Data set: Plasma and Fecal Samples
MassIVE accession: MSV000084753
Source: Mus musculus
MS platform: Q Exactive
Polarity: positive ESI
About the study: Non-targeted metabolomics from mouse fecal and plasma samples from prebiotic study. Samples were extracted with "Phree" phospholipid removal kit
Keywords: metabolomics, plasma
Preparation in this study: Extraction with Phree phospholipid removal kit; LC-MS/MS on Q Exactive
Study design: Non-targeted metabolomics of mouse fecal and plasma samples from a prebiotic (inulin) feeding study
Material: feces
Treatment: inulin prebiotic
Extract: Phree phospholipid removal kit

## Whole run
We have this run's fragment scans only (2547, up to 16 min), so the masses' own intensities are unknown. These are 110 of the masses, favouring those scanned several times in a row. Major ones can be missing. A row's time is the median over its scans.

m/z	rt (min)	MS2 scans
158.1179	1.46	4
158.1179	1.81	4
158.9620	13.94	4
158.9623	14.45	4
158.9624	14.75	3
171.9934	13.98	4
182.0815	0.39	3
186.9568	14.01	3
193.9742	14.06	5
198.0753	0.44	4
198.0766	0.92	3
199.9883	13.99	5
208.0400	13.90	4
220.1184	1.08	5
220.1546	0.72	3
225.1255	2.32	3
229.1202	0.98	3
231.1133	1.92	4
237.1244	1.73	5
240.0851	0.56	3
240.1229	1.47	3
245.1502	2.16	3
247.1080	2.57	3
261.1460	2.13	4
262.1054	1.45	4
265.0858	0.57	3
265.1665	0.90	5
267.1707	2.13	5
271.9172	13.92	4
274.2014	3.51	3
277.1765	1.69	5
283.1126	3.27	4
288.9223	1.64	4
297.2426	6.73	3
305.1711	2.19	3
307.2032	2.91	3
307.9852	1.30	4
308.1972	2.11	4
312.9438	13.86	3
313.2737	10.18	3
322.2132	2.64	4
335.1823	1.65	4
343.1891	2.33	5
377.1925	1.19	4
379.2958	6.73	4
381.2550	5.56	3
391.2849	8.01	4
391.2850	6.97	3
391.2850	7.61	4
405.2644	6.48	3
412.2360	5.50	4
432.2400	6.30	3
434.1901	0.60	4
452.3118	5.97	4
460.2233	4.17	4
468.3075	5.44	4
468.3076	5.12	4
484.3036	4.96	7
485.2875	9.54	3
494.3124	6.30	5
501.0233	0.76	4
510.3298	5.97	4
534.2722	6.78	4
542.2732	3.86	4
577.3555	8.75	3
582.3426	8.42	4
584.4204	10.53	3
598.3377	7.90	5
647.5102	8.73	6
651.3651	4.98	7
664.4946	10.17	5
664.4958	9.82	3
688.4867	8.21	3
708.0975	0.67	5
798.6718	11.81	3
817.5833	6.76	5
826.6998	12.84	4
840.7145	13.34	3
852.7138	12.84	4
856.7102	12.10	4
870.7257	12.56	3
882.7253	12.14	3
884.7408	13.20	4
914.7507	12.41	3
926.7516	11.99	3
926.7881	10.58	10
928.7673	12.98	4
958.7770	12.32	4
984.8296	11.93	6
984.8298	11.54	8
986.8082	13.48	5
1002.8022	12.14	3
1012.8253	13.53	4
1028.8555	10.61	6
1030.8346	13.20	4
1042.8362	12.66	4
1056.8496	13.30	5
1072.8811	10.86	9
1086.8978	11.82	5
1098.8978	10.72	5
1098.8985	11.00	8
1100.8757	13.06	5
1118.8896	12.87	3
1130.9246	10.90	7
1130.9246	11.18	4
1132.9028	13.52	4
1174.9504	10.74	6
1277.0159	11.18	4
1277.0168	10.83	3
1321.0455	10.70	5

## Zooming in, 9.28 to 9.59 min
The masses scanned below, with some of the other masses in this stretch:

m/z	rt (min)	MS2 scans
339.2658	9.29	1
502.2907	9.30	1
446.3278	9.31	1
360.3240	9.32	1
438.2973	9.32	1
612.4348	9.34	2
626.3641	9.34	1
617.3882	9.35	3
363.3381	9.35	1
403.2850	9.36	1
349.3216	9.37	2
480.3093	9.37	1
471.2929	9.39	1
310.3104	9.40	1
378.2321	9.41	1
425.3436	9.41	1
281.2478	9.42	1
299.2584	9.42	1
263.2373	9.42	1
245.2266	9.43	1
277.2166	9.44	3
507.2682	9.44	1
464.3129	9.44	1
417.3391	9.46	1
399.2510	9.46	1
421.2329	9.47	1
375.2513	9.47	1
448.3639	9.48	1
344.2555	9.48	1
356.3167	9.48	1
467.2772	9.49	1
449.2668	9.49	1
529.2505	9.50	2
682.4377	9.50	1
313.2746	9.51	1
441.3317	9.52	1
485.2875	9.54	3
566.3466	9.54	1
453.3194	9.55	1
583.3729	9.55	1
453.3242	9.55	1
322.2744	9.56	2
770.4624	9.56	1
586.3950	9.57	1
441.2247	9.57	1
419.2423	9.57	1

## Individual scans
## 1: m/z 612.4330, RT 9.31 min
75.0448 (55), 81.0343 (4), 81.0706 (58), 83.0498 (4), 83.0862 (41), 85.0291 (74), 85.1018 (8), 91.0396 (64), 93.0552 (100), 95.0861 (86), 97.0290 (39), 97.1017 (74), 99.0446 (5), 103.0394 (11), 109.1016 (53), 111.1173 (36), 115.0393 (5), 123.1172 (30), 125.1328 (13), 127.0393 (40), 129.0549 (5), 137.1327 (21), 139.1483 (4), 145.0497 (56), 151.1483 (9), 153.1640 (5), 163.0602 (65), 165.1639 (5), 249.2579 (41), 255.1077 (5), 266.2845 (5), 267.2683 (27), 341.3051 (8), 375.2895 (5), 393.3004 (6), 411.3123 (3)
Ion C30H62NO11+, likely [M+NH4]+ of C30H58O11; structure open. (p = 0.82).
Annotated peaks:
  341.3051: C21H41O3+
  267.2683: C18H35O+
  266.2845: C18H36N+
  255.1077: C9H19O8+
  249.2579: C18H33+
  165.1639: C12H21+
  163.0602: C6H11O5+
  153.1640: C11H21+
  151.1483: C11H19+
  145.0497: C6H9O4+
  139.1483: C10H19+
  137.1327: C10H17+
  129.0549: C6H9O3+
  127.0393: C6H7O3+
  125.1328: C9H17+
  123.1172: C9H15+
  115.0393: C5H7O3+
  111.1173: C8H15+
  109.1016: C8H13+
  103.0394: C4H7O3+
  99.0446: C5H7O2+
  97.1017: C7H13+
  97.0290: C5H5O2+
  95.0861: C7H11+
  93.0552: C3H9O3+
  91.0396: C3H7O3+
  85.1018: C6H13+
  85.0291: C4H5O2+
  83.0862: C6H11+
  81.0706: C6H9+
  81.0343: C5H5O+
  75.0448: C3H7O2+

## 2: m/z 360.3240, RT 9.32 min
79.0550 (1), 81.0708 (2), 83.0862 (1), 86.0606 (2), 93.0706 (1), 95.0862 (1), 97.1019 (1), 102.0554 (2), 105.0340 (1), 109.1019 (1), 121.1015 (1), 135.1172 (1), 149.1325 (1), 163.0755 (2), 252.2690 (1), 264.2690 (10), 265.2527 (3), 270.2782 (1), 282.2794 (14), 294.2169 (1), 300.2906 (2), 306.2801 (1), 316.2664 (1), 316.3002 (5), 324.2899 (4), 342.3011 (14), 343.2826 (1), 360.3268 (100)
Ion formula probably C22H43NNaO+. Another ion of the same compound would help confirm this. (p = 0.79).
Annotated peaks:
  360.3268: C22H43NNaO+ precursor
  282.2794: C18H36NO+
  265.2527: C18H33O+
  264.2690: C18H34N+
  252.2690: C17H34N+
  135.1172: C10H15+
  121.1015: C9H13+
  109.1019: C8H13+
  95.0862: C7H11+
  93.0706: C7H9+
  86.0606: C4H8NO+
  83.0862: C6H11+
  81.0708: C6H9+
  79.0550: C6H7+

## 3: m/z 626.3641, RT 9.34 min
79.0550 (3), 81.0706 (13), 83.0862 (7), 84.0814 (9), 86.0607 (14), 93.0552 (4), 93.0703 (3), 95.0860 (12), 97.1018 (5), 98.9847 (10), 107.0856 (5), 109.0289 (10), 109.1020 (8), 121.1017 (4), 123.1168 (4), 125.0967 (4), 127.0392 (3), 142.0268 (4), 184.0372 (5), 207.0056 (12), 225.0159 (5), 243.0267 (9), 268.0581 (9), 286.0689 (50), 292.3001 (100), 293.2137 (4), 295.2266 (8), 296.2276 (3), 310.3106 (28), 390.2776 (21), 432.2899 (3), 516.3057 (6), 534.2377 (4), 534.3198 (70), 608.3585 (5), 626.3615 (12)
Ion formula probably C29H57NO11P+. (p = 0.57).
Annotated peaks:
  626.3615: C29H57NO11P+ precursor
  608.3585: C29H55NO10P+
  534.3198: C26H49NO8P+
  390.2776: C20H41NO4P+
  310.3106: C20H40NO+
  295.2266: C18H31O3+
  292.3001: C20H38N+
  286.0689: C8H17NO8P+
  268.0581: C8H15NO7P+
  243.0267: C6H12O8P+
  225.0159: C6H10O7P+
  207.0056: C6H8O6P+
  184.0372: C4H11NO5P+
  142.0268: C2H9NO4P+
  121.1017: C9H13+
  109.1020: C8H13+
  109.0289: C6H5O2+
  107.0856: C8H11+
  98.9847: H4O4P+
  97.1018: C7H13+
  95.0860: C7H11+
  86.0607: C4H8NO+
  84.0814: C5H10N+
  83.0862: C6H11+
  81.0706: C6H9+

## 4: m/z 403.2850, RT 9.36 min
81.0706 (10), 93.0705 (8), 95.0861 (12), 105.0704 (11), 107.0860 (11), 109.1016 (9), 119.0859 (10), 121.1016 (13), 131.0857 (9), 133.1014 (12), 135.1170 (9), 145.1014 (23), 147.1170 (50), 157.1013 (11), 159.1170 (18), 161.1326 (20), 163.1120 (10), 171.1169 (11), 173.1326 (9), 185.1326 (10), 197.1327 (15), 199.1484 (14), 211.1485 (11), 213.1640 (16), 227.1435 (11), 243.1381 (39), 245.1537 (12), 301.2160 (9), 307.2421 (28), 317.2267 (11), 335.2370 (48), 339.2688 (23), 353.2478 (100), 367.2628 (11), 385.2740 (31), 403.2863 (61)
Composition C25H39O4+; not identified further. (p = 0.99). Likely class: Steroids and steroid derivatives.
Annotated peaks:
  403.2863: C25H39O4+ precursor
  385.2740: C25H37O3+
  367.2628: C25H35O2+
  353.2478: C24H33O2+
  339.2688: C24H35O+
  335.2370: C24H31O+
  317.2267: C24H29+
  307.2421: C23H31+
  301.2160: C20H29O2+
  245.1537: C16H21O2+
  243.1381: C16H19O2+
  227.1435: C16H19O+
  213.1640: C16H21+
  211.1485: C16H19+
  199.1484: C15H19+
  197.1327: C15H17+
  185.1326: C14H17+
  173.1326: C13H17+
  171.1169: C13H15+
  163.1120: C11H15O+
  161.1326: C12H17+
  159.1170: C12H15+
  157.1013: C12H13+
  147.1170: C11H15+
  145.1014: C11H13+
  135.1170: C10H15+
  133.1014: C10H13+
  131.0857: C10H11+
  121.1016: C9H13+
  119.0859: C9H11+
  109.1016: C8H13+
  107.0860: C8H11+
  105.0704: C8H9+
  95.0861: C7H11+
  93.0705: C7H9+
  81.0706: C6H9+

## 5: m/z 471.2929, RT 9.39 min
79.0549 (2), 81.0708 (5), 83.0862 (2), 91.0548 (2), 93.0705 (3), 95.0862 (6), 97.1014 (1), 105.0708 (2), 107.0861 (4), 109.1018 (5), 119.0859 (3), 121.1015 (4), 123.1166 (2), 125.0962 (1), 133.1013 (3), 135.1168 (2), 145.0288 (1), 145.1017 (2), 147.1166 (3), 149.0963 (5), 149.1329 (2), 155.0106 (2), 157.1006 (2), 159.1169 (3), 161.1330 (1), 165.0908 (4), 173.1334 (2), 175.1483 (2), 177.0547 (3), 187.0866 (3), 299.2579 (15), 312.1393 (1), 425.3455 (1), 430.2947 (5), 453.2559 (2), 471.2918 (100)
Fragments with one fitting formula: 173.1334 C13H17+, 161.1330 C12H17+, 159.1169 C12H15+, 149.1329 C11H17+, 147.1166 C11H15+, 145.1017 C11H13+, 135.1168 C10H15+, 133.1013 C10H13+, 123.1166 C9H15+, 121.1015 C9H13+, 119.0859 C9H11+, 109.1018 C8H13+, 107.0861 C8H11+, 105.0708 C8H9+, 97.1014 C7H13+, 95.0862 C7H11+, 93.0705 C7H9+, 91.0548 C7H7+, 83.0862 C6H11+, 81.0708 C6H9+, 79.0549 C6H7+. Tentative formulas, best first: C23H44NaO8+, score 0.10.

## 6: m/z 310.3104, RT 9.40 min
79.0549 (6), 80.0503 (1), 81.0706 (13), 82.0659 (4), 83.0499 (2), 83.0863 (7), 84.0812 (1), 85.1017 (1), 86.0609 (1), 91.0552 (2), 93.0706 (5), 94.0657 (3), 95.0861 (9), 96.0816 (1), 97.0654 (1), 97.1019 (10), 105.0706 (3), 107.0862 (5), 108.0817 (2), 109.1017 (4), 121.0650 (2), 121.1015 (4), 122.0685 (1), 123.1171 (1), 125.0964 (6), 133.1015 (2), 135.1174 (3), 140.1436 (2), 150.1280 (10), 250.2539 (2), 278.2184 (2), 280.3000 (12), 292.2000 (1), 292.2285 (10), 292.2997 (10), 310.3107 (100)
Composition C20H40NO+; not identified further. (p = 0.98).
Annotated peaks:
  310.3107: C20H40NO+ precursor
  292.2997: C20H38N+
  280.3000: C19H38N+
  250.2539: C17H32N+
  150.1280: C10H16N+
  140.1436: C9H18N+
  135.1174: C10H15+
  133.1015: C10H13+
  125.0964: C8H13O+
  123.1171: C9H15+
  121.1015: C9H13+
  109.1017: C8H13+
  108.0817: C7H10N+
  107.0862: C8H11+
  105.0706: C8H9+
  97.1019: C7H13+
  97.0654: C6H9O+
  96.0816: C6H10N+
  95.0861: C7H11+
  94.0657: C6H8N+
  93.0706: C7H9+
  91.0552: C7H7+
  86.0609: C4H8NO+
  85.1017: C6H13+
  84.0812: C5H10N+
  83.0863: C6H11+
  83.0499: C5H7O+
  82.0659: C5H8N+
  81.0706: C6H9+
  80.0503: C5H6N+
  79.0549: C6H7+

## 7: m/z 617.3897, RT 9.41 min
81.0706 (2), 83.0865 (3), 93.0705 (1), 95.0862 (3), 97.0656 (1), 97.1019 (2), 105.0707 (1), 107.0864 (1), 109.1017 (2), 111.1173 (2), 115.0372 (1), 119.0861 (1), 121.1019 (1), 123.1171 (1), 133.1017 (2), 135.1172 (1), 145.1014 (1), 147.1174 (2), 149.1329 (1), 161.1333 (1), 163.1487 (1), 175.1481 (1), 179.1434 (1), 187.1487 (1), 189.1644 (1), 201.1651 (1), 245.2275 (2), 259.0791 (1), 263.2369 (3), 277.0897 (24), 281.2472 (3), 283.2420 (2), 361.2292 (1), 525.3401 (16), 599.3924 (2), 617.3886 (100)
Comes out with scan 1, and together they fit one molecule, C30H58O11, as [M+NH4]+ there and [M+Na]+ here. That would make the ion C30H58NaO11+.
Annotated peaks:
  617.3886: C30H58NaO11+ precursor
  525.3401: C27H50NaO8+
  283.2420: C21H31+
  277.0897: C9H18NaO8+
  263.2369: C18H31O+
  245.2275: C18H29+
  163.1487: C12H19+
  161.1333: C12H17+
  149.1329: C11H17+
  147.1174: C11H15+
  135.1172: C10H15+
  133.1017: C10H13+
  123.1171: C9H15+
  121.1019: C9H13+
  119.0861: C9H11+
  111.1173: C8H15+
  109.1017: C8H13+
  107.0864: C8H11+
  97.1019: C7H13+
  95.0862: C7H11+
  83.0865: C6H11+
  81.0706: C6H9+

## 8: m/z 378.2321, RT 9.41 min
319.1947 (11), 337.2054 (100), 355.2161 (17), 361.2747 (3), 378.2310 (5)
Tentative formulas, best first: C18H36NO5S+, score 0.11.

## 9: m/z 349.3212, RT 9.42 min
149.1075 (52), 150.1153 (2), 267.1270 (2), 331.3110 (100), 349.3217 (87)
Ion C22H41N2O+, likely [M+H]+ of C22H40N2O; structure open. (p = 0.87).
Annotated peaks:
  349.3217: C22H41N2O+ precursor
  331.3110: C22H39N2+
  149.1075: C9H13N2+

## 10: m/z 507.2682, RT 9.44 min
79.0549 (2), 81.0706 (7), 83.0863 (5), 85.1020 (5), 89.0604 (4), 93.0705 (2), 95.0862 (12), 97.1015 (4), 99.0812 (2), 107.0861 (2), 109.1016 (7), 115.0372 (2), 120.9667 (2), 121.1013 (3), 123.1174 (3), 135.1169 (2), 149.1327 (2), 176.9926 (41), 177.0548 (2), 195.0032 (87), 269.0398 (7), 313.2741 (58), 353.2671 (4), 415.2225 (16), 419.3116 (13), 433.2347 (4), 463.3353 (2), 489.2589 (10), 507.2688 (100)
Lipid LPG 16:0 (C22H45O9P, [M+Na]+); chains and positions are not fixed. (p = 0.91).
Annotated peaks:
  507.2688: C22H45NaO9P+ precursor
  489.2589: C22H43NaO8P+
  415.2225: C19H37NaO6P+
  353.2671: C19H38NaO4+
  313.2741: C19H37O3+
  195.0032: C3H9NaO6P+
  176.9926: C3H7NaO5P+
  109.1016: C8H13+
  97.1015: C7H13+
  95.0862: C7H11+
  89.0604: C4H9O2+
  85.1020: C6H13+
  83.0863: C6H11+
  81.0706: C6H9+

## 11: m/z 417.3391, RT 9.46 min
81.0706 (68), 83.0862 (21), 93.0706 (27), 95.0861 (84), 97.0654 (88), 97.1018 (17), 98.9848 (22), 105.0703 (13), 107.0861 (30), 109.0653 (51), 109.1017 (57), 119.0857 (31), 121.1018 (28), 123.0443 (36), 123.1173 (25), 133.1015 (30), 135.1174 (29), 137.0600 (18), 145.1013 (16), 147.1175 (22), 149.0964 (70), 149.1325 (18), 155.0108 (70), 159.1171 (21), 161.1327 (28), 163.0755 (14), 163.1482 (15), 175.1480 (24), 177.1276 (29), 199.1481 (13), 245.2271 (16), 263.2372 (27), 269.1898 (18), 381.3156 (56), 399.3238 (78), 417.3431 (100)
Fragments with one fitting formula: 163.1482 C12H19+, 161.1327 C12H17+, 159.1171 C12H15+, 149.1325 C11H17+, 149.0964 C10H13O+, 147.1175 C11H15+, 145.1013 C11H13+, 135.1174 C10H15+, 133.1015 C10H13+, 123.1173 C9H15+, 123.0443 C7H7O2+, 121.1018 C9H13+, 119.0857 C9H11+, 109.1017 C8H13+, 109.0653 C7H9O+, 107.0861 C8H11+, 105.0703 C8H9+, 97.1018 C7H13+, 97.0654 C6H9O+, 95.0861 C7H11+, 93.0706 C7H9+, 83.0862 C6H11+, 81.0706 C6H9+.

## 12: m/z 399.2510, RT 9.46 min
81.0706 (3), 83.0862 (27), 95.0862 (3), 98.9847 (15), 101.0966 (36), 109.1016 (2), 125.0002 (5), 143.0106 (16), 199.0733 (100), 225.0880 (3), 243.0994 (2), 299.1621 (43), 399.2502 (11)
Level 2: Tri(butoxyethyl)phosphate | C18H39O7P | [M+H]+ | CCCCOCCOP(=O)(OCCOCCCC)OCCOCCCC A positional isomer or stereoisomer could give the same spectrum. Belongs to Organic acids and derivatives > Organic phosphoric acids and derivatives.
Annotated peaks:
  399.2502: C18H40O7P+ precursor
  299.1621: C12H28O6P+ (piece *OP(=O)(OCCOCCCC)OCCOCCCC)
  243.0994: C8H20O6P+
  199.0733: C6H16O5P+
  143.0106: C2H8O5P+
  125.0002: C2H6O4P+
  101.0966: C6H13O+ (piece *CCOCCCC)
  98.9847: H4O4P+
  83.0862: C6H11+

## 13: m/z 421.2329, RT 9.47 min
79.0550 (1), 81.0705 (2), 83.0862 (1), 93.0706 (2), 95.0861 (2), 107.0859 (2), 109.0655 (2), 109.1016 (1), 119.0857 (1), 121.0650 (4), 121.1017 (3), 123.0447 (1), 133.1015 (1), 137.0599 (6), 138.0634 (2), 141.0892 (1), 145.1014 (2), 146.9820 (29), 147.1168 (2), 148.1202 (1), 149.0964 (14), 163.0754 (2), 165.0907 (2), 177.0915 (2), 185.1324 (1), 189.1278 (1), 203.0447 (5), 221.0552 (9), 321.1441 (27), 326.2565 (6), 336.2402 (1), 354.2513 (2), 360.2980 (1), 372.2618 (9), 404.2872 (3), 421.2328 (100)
Appears at about the same time as scan 12, and the two masses fit one molecule, C18H39O7P, as [M+H]+ there and [M+Na]+ here. [M+Na]+ of C18H39O7P, probably Tri(butoxyethyl)phosphate, CCCCOCCOP(=O)(OCCOCCCC)OCCOCCCC. (p = 0.81). Likely class: Organic phosphoric acids and derivatives.
Annotated peaks:
  421.2328: C18H39NaO7P+ precursor
  321.1441: C12H27NaO6P+
  221.0552: C6H15NaO5P+
  203.0447: C6H13NaO4P+
  185.1324: C14H17+
  177.0915: C11H13O2+
  165.0907: C10H13O2+
  163.0754: C10H11O2+
  149.0964: C10H13O+
  147.1168: C11H15+
  146.9820: C2H5NaO4P+
  145.1014: C11H13+
  141.0892: C6H14NaO2+
  137.0599: C8H9O2+
  121.1017: C9H13+
  121.0650: C8H9O+
  109.0655: C7H9O+
  107.0859: C8H11+
  95.0861: C7H11+
  93.0706: C7H9+
  81.0705: C6H9+
Ranked candidates for C18H39O7P [M+Na]+:
  Tri(butoxyethyl)phosphate, CCCCOCCOP(=O)(OCCOCCCC)OCCOCCCC: 81%
  tris(6-hydroxyhexyl) phosphate, O=P(OCCCCCCO)(OCCCCCCO)OCCCCCCO: 6%
  tris[2-(2-methylpropoxy)ethyl] phosphate, CC(C)COCCOP(=O)(OCCOCC(C)C)OCCOCC(C)C: 4%
  none of these: 9%

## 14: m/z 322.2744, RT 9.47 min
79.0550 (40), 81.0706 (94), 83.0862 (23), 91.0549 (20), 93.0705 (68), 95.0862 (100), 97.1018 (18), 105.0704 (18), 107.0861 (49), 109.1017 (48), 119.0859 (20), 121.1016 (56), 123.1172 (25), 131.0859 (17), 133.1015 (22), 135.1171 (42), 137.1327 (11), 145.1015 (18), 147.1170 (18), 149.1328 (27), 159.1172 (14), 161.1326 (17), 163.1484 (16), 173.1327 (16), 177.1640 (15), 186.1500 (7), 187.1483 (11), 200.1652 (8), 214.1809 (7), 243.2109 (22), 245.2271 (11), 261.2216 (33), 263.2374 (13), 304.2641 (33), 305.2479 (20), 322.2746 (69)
Tentatively the lipid NAE 18:3 (C20H35NO2, [M+H]+). (p = 0.58).
Annotated peaks:
  322.2746: C20H36NO2+ precursor
  305.2479: C20H33O2+
  304.2641: C20H34NO+
  263.2374: C18H31O+
  261.2216: C18H29O+
  245.2271: C18H29+
  243.2109: C18H27+
  214.1809: C12H24NO2+
  200.1652: C11H22NO2+
  186.1500: C10H20NO2+
  177.1640: C13H21+
  173.1327: C13H17+
  163.1484: C12H19+
  161.1326: C12H17+
  159.1172: C12H15+
  149.1328: C11H17+
  147.1170: C11H15+
  145.1015: C11H13+
  137.1327: C10H17+
  135.1171: C10H15+
  133.1015: C10H13+
  131.0859: C10H11+
  123.1172: C9H15+
  121.1016: C9H13+
  119.0859: C9H11+
  109.1017: C8H13+
  107.0861: C8H11+
  105.0704: C8H9+
  97.1018: C7H13+
  95.0862: C7H11+
  93.0705: C7H9+
  91.0549: C7H7+
  83.0862: C6H11+
  81.0706: C6H9+
  79.0550: C6H7+

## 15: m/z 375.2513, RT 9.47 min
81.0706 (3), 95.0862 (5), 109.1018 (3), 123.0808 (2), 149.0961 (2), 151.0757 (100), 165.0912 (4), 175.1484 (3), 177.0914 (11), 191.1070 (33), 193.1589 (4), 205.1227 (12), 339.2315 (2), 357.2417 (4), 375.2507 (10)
[M+H]+ of C23H34O4; best candidate, uncertain: CC(=CCCC1(C)CCc2cc(O)c(C)c(C)c2O1)CCCC(C)C(=O)O. (p = 0.59).
Annotated peaks:
  375.2507: C23H35O4+ precursor
  357.2417: C23H33O3+
  205.1227: C13H17O2+
  191.1070: C12H15O2+
  177.0914: C11H13O2+
  165.0912: C10H13O2+
  151.0757: C9H11O2+
  95.0862: C7H11+
Ranked candidates for C23H34O4 [M+H]+:
  CC(=CCCC1(C)CCc2cc(O)c(C)c(C)c2O1)CCCC(C)C(=O)O: 59%
  none of these: 41%

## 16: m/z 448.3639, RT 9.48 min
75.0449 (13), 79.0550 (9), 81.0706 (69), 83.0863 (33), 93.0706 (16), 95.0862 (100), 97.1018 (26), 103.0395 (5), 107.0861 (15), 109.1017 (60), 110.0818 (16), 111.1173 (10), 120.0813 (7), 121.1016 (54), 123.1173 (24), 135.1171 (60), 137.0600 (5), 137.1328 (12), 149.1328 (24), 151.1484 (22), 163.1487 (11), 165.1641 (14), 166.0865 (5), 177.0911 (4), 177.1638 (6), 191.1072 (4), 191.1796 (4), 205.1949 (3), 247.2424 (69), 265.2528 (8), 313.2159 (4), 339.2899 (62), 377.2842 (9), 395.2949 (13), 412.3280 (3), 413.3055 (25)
Ion C24H50NO6+, likely [M+NH4]+ of C24H46O6; structure open. (p = 0.85). Likely class: Glycerolipids.
Annotated peaks:
  339.2899: C21H39O3+
  191.1796: C14H23+
  177.1638: C13H21+
  166.0865: C9H12NO2+
  165.1641: C12H21+
  163.1487: C12H19+
  151.1484: C11H19+
  149.1328: C11H17+
  137.1328: C10H17+
  137.0600: C8H9O2+
  135.1171: C10H15+
  123.1173: C9H15+
  121.1016: C9H13+
  111.1173: C8H15+
  109.1017: C8H13+
  107.0861: C8H11+
  103.0395: C4H7O3+
  97.1018: C7H13+
  95.0862: C7H11+
  93.0706: C7H9+
  83.0863: C6H11+
  81.0706: C6H9+
  79.0550: C6H7+
  75.0449: C3H7O2+
Ranked candidates for C24H46O6 [M+NH4]+:
  Diglyceryl monooleate, CCCCCCCCC=CCCCCCCCC(=O)OCC(O)COCC(O)CO: 23%
  [2-(2,3-dihydroxypropoxy)-3-hydroxypropyl] octadec-9-enoate, CCCCCCCCC=CCCCCCCCC(=O)OCC(CO)OCC(O)CO: 9%
  CCCCCCCCC=CCCCCCCCC(=O)OC(CO)COCC(O)CO: 8%
  none of these: 60%

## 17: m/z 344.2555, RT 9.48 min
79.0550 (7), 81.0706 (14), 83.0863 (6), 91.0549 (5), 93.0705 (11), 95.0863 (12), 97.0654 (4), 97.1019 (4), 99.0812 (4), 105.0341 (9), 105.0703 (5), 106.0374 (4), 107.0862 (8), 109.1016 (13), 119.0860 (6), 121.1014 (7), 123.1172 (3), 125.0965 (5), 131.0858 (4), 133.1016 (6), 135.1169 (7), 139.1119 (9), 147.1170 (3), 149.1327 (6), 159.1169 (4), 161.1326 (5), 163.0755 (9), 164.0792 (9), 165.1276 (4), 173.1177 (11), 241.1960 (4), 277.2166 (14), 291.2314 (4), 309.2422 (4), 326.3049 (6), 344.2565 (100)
Elutes with scan 14, and together they fit one molecule, C20H35NO2, as [M+H]+ there and [M+Na]+ here. Tentatively the lipid NAE 18:3 (C20H35NO2, [M+Na]+). Another ion of the same compound would help confirm this. (p = 0.52).
Annotated peaks:
  344.2565: C20H35NNaO2+ precursor
  277.2166: C18H29O2+
  241.1960: C18H25+
  165.1276: C11H17O+
  163.0755: C10H11O2+
  161.1326: C12H17+
  159.1169: C12H15+
  149.1327: C11H17+
  147.1170: C11H15+
  139.1119: C9H15O+
  135.1169: C10H15+
  133.1016: C10H13+
  131.0858: C10H11+
  125.0965: C8H13O+
  123.1172: C9H15+
  121.1014: C9H13+
  119.0860: C9H11+
  109.1016: C8H13+
  107.0862: C8H11+
  105.0703: C8H9+
  105.0341: C7H5O+
  99.0812: C6H11O+
  97.1019: C7H13+
  97.0654: C6H9O+
  95.0863: C7H11+
  93.0705: C7H9+
  91.0549: C7H7+
  83.0863: C6H11+
  81.0706: C6H9+
  79.0550: C6H7+

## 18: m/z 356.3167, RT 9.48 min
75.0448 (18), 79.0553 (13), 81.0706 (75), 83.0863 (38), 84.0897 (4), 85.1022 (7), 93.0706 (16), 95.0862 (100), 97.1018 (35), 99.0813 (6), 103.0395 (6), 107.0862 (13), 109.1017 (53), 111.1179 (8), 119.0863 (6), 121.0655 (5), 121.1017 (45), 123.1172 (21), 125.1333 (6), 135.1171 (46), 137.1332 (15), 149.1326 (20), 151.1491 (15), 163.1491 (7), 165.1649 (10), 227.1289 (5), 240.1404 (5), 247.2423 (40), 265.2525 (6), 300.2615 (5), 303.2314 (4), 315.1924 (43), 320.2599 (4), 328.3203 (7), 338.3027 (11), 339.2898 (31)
Composition C21H42NO3+; not identified further. (p = 1.00).
Annotated peaks:
  339.2898: C21H39O3+
  328.3203: C20H42NO2+
  265.2525: C18H33O+
  247.2423: C18H31+
  165.1649: C12H21+
  163.1491: C12H19+
  151.1491: C11H19+
  149.1326: C11H17+
  137.1332: C10H17+
  135.1171: C10H15+
  125.1333: C9H17+
  123.1172: C9H15+
  121.1017: C9H13+
  121.0655: C8H9O+
  119.0863: C9H11+
  111.1179: C8H15+
  109.1017: C8H13+
  107.0862: C8H11+
  103.0395: C4H7O3+
  99.0813: C6H11O+
  97.1018: C7H13+
  95.0862: C7H11+
  93.0706: C7H9+
  85.1022: C6H13+
  83.0863: C6H11+
  81.0706: C6H9+
  79.0553: C6H7+
  75.0448: C3H7O2+

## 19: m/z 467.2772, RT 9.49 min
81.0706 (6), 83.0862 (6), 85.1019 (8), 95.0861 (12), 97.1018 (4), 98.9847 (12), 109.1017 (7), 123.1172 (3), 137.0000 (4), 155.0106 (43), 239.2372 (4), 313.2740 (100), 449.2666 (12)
Ion formula probably C22H44O8P+. (p = 0.68).
Annotated peaks:
  449.2666: C22H42O7P+
  313.2740: C19H37O3+
  239.2372: C16H31O+
  155.0106: C3H8O5P+
  109.1017: C8H13+
  98.9847: H4O4P+
  95.0861: C7H11+
  85.1019: C6H13+
  83.0862: C6H11+
  81.0706: C6H9+

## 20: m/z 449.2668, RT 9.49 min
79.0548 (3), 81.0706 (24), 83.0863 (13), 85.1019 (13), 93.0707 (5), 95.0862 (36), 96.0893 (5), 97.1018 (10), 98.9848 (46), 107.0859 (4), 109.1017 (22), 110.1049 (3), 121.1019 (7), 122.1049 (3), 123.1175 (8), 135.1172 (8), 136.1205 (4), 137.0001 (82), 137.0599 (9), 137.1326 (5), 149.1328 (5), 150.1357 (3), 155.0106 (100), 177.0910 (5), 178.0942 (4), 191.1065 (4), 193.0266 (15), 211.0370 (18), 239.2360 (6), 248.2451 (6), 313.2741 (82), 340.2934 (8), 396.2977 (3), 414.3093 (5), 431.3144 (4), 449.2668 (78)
Ion formula probably C22H42O7P+. Another ion of the same compound would help confirm this. (p = 0.75).
Annotated peaks:
  449.2668: C22H42O7P+ precursor
  313.2741: C19H37O3+
  211.0370: C6H12O6P+
  193.0266: C6H10O5P+
  177.0910: C11H13O2+
  155.0106: C3H8O5P+
  149.1328: C11H17+
  137.1326: C10H17+
  137.0599: C8H9O2+
  137.0001: C3H6O4P+
  135.1172: C10H15+
  123.1175: C9H15+
  121.1019: C9H13+
  109.1017: C8H13+
  107.0859: C8H11+
  98.9848: H4O4P+
  97.1018: C7H13+
  95.0862: C7H11+
  93.0707: C7H9+
  85.1019: C6H13+
  83.0863: C6H11+
  81.0706: C6H9+

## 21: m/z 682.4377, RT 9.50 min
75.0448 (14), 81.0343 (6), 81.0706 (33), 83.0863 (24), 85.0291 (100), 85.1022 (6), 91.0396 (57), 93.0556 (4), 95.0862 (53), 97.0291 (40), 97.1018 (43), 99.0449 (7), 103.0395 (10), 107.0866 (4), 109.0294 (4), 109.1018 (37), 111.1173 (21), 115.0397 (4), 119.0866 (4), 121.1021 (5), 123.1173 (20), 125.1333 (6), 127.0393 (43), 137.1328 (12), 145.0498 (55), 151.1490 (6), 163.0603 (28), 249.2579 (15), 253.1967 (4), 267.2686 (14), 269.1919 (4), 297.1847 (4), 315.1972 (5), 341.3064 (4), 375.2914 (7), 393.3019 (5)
Ion C33H64NO13+, likely [M+NH4]+ of C33H60O13; structure open. (p = 0.71).
Annotated peaks:
  375.2914: C24H39O3+
  341.3064: C21H41O3+
  315.1972: C20H27O3+
  269.1919: C19H25O+
  267.2686: C18H35O+
  249.2579: C18H33+
  163.0603: C6H11O5+
  151.1490: C11H19+
  145.0498: C6H9O4+
  137.1328: C10H17+
  127.0393: C6H7O3+
  125.1333: C9H17+
  123.1173: C9H15+
  121.1021: C9H13+
  119.0866: C9H11+
  115.0397: C5H7O3+
  111.1173: C8H15+
  109.1018: C8H13+
  109.0294: C6H5O2+
  107.0866: C8H11+
  103.0395: C4H7O3+
  99.0449: C5H7O2+
  97.1018: C7H13+
  97.0291: C5H5O2+
  95.0862: C7H11+
  91.0396: C3H7O3+
  85.1022: C6H13+
  85.0291: C4H5O2+
  83.0863: C6H11+
  81.0706: C6H9+
  81.0343: C5H5O+
  75.0448: C3H7O2+

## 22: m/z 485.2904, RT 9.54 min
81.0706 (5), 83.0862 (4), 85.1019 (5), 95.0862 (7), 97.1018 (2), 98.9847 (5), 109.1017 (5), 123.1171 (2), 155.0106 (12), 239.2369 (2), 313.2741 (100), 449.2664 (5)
[M+H]+ of C22H45O9P. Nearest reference: LPG 16:0; the fit is partial. Compound class: lysophosphatidylglycerol.
Annotated peaks:
  449.2664: C22H42O7P+
  313.2741: C19H37O3+
  239.2369: C16H31O+
  155.0106: C3H8O5P+
  109.1017: C8H13+

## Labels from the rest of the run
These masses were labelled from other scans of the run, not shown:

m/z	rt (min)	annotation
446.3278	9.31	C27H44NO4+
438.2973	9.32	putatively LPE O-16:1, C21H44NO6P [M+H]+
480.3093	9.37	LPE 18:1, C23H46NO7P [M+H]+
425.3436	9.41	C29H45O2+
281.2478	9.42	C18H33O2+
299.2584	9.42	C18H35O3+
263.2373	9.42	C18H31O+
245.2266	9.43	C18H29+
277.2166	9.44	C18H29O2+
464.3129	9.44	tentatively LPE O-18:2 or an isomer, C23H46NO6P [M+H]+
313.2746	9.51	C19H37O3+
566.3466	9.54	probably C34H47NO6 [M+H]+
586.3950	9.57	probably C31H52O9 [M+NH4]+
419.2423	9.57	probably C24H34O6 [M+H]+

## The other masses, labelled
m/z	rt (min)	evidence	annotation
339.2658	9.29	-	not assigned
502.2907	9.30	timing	probably [M+Na]+ of the molecule that gives 480.3093 (LPE 18:1)
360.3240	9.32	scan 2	tentatively C22H43NNaO+
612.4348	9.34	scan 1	probably C30H58O11 [M+NH4]+
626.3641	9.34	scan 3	tentatively C29H57NO11P+
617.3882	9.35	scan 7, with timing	probably [M+Na]+ of the molecule that gives 612.4348 (C30H58O11)
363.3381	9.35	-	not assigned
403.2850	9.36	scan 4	C25H39O4+
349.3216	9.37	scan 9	probably C22H40N2O [M+H]+
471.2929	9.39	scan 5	not assigned
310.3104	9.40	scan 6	C20H40NO+
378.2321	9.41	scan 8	not assigned
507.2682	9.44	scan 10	LPG 16:0, C22H45O9P [M+Na]+
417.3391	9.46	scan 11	not assigned
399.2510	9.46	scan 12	putatively Tri(butoxyethyl)phosphate, C18H39O7P [M+H]+, usually a lab contaminant
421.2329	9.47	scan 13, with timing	probably [M+Na]+ of the molecule that gives 399.2510 (putatively Tri(butoxyethyl)phosphate), usually a lab contaminant
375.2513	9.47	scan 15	tentatively CC(=CCCC1(C)CCc2cc(O)c(C)c(C)c2O1)CCCC(C)C(=O)O, C23H34O4 [M+H]+
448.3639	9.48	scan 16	probably C24H46O6 [M+NH4]+
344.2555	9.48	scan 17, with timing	probably [M+Na]+ of the molecule that gives 322.2744 (tentatively NAE 18:3)
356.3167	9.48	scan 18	C21H42NO3+
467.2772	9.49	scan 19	tentatively C22H44O8P+
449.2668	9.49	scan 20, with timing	probably [M+H-2H2O]+ of the molecule that gives 485.2875 (tentatively LPG 16:0 or an isomer)
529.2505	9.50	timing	probably [M+2Na-H]+ of the molecule that gives 507.2682 (LPG 16:0)
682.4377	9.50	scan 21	probably C33H60O13 [M+NH4]+
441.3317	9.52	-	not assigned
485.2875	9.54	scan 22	tentatively LPG 16:0 or an isomer, C22H45O9P [M+H]+
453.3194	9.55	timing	probably [M+Na]+ of the molecule that gives 448.3639 (C24H46O6)
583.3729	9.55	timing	probably [M+NH4]+ of the molecule that gives 566.3466 (C34H47NO6)
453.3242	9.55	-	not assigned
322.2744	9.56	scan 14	tentatively NAE 18:3, C20H35NO2 [M+H]+
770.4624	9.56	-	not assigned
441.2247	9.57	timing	probably [M+Na]+ of the molecule that gives 419.2423 (C24H34O6)

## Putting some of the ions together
- At 9.34 min, 2 masses probably come from one molecule, C30H58O11: 612.4348 [M+NH4]+ and 617.3882 [M+Na]+.
- At 9.37 min, 2 masses probably come from one molecule, LPE 18:1 (C23H46NO7P): 480.3093 [M+H]+ and 502.2907 [M+Na]+.
- At 9.44 min, 2 masses probably come from one molecule, LPG 16:0 (C22H45O9P): 507.2682 [M+Na]+ and 529.2505 [M+2Na-H]+.
- At 9.46 min, 2 masses probably come from one molecule, putatively Tri(butoxyethyl)phosphate (C18H39O7P), usually a lab contaminant: 399.2510 [M+H]+ and 421.2329 [M+Na]+.
- At 9.48 min, 2 masses probably come from one molecule, C24H46O6: 448.3639 [M+NH4]+ and 453.3194 [M+Na]+.
- At 9.54 min, 2 masses probably come from one molecule, tentatively LPG 16:0 or an isomer (C22H45O9P): 485.2875 [M+H]+ and 449.2668 [M+H-2H2O]+.
- At 9.54 min, 2 masses probably come from one molecule, C34H47NO6: 566.3466 [M+H]+ and 583.3729 [M+NH4]+.
- At 9.56 min, 2 masses probably come from one molecule, tentatively NAE 18:3 (C20H35NO2): 322.2744 [M+H]+ and 344.2555 [M+Na]+.
- At 9.57 min, 2 masses probably come from one molecule, C24H34O6: 419.2423 [M+H]+ and 441.2247 [M+Na]+.